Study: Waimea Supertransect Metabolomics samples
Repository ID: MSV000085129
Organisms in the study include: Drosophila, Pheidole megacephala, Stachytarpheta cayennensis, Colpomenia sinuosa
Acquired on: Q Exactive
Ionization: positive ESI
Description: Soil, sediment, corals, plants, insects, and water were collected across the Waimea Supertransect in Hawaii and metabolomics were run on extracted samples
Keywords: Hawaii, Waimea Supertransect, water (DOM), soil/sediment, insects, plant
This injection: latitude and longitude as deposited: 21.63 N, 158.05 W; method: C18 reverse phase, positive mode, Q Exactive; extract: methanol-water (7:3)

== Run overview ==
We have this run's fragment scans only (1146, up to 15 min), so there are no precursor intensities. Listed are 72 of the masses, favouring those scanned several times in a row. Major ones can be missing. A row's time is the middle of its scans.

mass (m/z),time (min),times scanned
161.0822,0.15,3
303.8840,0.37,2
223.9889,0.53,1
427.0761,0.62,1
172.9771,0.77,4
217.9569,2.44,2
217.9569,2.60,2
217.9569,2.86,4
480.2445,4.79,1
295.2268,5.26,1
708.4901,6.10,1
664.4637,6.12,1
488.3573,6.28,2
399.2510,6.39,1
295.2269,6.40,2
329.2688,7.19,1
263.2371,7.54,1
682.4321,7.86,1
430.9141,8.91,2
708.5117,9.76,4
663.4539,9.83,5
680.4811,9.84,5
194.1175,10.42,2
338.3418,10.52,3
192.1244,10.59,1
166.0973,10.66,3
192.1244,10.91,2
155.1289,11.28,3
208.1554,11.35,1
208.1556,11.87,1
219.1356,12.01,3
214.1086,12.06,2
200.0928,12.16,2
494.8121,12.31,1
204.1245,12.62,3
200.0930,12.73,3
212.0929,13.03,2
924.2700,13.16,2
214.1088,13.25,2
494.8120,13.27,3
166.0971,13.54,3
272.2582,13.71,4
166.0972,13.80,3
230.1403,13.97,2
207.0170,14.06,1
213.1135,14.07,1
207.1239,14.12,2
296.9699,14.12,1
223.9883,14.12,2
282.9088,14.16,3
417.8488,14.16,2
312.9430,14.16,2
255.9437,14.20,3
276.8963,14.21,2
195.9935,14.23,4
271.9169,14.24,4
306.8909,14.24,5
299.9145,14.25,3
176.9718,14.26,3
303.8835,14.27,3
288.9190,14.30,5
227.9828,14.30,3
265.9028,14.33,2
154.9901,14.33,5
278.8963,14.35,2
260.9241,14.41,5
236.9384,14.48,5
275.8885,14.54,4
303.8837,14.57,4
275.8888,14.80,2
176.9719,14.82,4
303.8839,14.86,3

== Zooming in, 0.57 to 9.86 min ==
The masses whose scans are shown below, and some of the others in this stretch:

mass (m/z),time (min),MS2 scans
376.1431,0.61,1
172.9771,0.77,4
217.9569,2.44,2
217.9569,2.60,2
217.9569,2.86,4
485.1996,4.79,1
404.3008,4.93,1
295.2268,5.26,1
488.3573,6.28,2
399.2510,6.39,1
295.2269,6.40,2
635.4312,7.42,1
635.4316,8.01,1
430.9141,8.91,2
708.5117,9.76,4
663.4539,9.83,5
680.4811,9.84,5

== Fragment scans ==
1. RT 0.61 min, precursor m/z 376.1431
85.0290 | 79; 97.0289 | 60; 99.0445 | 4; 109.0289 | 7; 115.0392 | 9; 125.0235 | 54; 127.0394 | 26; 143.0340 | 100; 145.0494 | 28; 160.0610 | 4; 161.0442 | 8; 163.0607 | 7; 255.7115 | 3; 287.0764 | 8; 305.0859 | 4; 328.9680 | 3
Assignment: Tentative composition C12H26NO12+.
Fragment ions:
m/z 85.0290 C4H5O2+
m/z 97.0289 C5H5O2+
m/z 99.0445 C5H7O2+
m/z 109.0289 C6H5O2+
m/z 115.0392 C5H7O3+
m/z 125.0235 C6H5O3+
m/z 127.0394 C6H7O3+
m/z 143.0340 C6H7O4+
m/z 145.0494 C6H9O4+
m/z 161.0442 C6H9O5+
m/z 163.0607 C6H11O5+
m/z 287.0764 C12H15O8+
Ranked candidates for C12H22O12 [M+NH4]+:
OCC1OC(O)C(O)C(O)C1OC1OC(O)(CO)C(O)C(O)C1O, p=0.18
OC1C(O)C(O)C(OOC2C(O)C(O)C(O)C(O)C2O)C(O)C1O, p=0.07
none of these, p=0.75

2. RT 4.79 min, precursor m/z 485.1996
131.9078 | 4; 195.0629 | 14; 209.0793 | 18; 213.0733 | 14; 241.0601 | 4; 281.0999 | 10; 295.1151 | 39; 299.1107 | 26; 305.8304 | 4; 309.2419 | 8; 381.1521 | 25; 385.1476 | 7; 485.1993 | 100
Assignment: Ion C21H34NaO11+, likely [M+Na]+ of C21H34O11; structure open. Class: Carboxylic acids and derivatives.
Fragment ions:
m/z 195.0629 C8H12NaO4+
m/z 209.0793 C9H14NaO4+
m/z 213.0733 C8H14NaO5+
m/z 281.0999 C12H18NaO6+
m/z 299.1107 C12H20NaO7+
m/z 381.1521 C17H26NaO8+
m/z 385.1476 C16H26NaO9+
m/z 485.1993 C21H34NaO11+ (precursor)
Ranked candidates for C21H34O11 [M+Na]+:
COC(=O)CC(C)OC(=O)CC(C)OC(=O)CC(C)OC(=O)CC(C)OC(=O)CC(C)O (in silico), p=0.23
none of these, p=0.77

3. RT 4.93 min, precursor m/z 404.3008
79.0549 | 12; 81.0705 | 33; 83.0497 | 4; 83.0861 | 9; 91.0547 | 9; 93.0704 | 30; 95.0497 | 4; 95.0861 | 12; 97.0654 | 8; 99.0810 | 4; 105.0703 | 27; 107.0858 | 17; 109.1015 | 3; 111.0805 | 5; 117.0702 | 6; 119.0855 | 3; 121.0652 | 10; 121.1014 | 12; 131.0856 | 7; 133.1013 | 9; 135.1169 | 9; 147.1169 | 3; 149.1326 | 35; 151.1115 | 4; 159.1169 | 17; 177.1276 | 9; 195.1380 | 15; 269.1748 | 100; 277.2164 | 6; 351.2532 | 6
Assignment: Ion C21H42NO6+, likely [M+NH4]+ of C21H38O6; structure open.
Fragment ions:
m/z 79.0549 C6H7+
m/z 81.0705 C6H9+
m/z 83.0497 C5H7O+
m/z 83.0861 C6H11+
m/z 91.0547 C7H7+
m/z 93.0704 C7H9+
m/z 95.0861 C7H11+
m/z 97.0654 C6H9O+
m/z 99.0810 C6H11O+
m/z 105.0703 C8H9+
m/z 107.0858 C8H11+
m/z 111.0805 C7H11O+
m/z 117.0702 C9H9+
m/z 121.0652 C8H9O+
m/z 121.1014 C9H13+
m/z 131.0856 C10H11+
m/z 133.1013 C10H13+
m/z 135.1169 C10H15+
m/z 149.1326 C11H17+
m/z 159.1169 C12H15+
m/z 177.1276 C12H17O+
m/z 195.1380 C12H19O2+
m/z 277.2164 C18H29O2+
m/z 351.2532 C21H35O4+

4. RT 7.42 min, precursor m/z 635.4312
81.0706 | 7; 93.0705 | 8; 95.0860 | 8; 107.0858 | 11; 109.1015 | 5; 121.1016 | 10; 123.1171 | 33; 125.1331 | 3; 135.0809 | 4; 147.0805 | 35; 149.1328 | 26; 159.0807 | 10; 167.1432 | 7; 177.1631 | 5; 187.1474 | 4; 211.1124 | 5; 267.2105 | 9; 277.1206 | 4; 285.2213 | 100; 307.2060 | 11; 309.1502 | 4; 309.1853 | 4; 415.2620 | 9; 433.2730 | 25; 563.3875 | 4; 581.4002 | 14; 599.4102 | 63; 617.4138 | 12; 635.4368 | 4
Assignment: Tentative composition C40H59O6+.
Fragment ions:
m/z 81.0706 C6H9+
m/z 93.0705 C7H9+
m/z 95.0860 C7H11+
m/z 107.0858 C8H11+
m/z 109.1015 C8H13+
m/z 121.1016 C9H13+
m/z 123.1171 C9H15+
m/z 147.0805 C10H11O+
m/z 149.1328 C11H17+
m/z 159.0807 C11H11O+
m/z 167.1432 C11H19O+
m/z 211.1124 C15H15O+
m/z 285.2213 C20H29O+
m/z 307.2060 C22H27O+
m/z 581.4002 C40H53O3+
m/z 599.4102 C40H55O4+
m/z 635.4368 C40H59O6+ (precursor)

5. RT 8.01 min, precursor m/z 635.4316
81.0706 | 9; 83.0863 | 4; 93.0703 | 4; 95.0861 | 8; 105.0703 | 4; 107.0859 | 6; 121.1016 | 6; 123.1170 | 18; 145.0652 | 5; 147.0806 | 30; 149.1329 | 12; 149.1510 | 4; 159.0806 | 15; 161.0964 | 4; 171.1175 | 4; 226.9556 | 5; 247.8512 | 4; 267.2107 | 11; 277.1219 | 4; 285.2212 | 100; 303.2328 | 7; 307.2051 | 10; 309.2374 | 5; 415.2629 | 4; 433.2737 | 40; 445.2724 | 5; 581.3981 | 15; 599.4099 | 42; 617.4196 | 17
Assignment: Tentative composition C40H59O6+.

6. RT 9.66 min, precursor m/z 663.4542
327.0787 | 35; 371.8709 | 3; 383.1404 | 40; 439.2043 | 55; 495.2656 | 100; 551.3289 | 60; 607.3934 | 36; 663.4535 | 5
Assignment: Likely Tris(2,4-di-tert-butylphenyl)phosphate, CC(C)(C)c1ccc(OP(=O)(Oc2ccc(C(C)(C)C)cc2C(C)(C)C)Oc2ccc(C(C)(C)C)cc2C(C)(C)C)c(C(C)(C)C)c1 (C42H63O4P, [M+H]+).
Fragment ions:
m/z 327.0787 C18H16O4P+
m/z 439.2043 C26H32O4P+
m/z 551.3289 C34H48O4P+
m/z 607.3934 C38H56O4P+
m/z 663.4535 C42H64O4P+ (precursor)
Ranked candidates for C42H63O4P [M+H]+:
Tris(2,4-di-tert-butylphenyl)phosphate, CC(C)(C)c1ccc(OP(=O)(Oc2ccc(C(C)(C)C)cc2C(C)(C)C)Oc2ccc(C(C)(C)C)cc2C(C)(C)C)c(C(C)(C)C)c1, p=0.77
tris(3,5-ditert-butylphenyl) phosphate, CC(C)(C)c1cc(OP(=O)(Oc2cc(C(C)(C)C)cc(C(C)(C)C)c2)Oc2cc(C(C)(C)C)cc(C(C)(C)C)c2)cc(C(C)(C)C)c1, p=0.04
none of these, p=0.19

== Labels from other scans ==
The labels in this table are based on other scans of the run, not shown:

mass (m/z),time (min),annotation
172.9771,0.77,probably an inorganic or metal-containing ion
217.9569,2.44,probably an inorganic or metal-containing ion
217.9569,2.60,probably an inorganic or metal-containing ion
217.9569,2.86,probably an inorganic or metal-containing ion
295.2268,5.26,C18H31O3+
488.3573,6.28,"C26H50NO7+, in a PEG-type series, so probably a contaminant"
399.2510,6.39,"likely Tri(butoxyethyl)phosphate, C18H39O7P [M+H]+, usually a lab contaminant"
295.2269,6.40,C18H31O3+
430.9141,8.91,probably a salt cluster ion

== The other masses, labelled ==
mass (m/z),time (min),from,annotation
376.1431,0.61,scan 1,tentatively C12H26NO12+
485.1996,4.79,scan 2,probably C21H34O11 [M+Na]+
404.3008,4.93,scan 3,probably C21H38O6 [M+NH4]+
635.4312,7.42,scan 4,tentatively C40H59O6+
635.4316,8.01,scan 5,tentatively C40H59O6+
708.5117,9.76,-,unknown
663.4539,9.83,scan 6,"likely Tris(2,4-di-tert-butylphenyl)phosphate, C42H63O4P [M+H]+, usually a lab contaminant"
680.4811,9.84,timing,"probably [M+NH4]+ of the molecule that gives 663.4539 (likely Tris(2,4-di-tert-butylphenyl)phosphate), usually a lab contaminant"

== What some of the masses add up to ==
- At 9.83 min, 2 masses probably come from one molecule, likely Tris(2,4-di-tert-butylphenyl)phosphate (C42H63O4P), usually a lab contaminant: 663.4539 [M+H]+ and 680.4811 [M+NH4]+.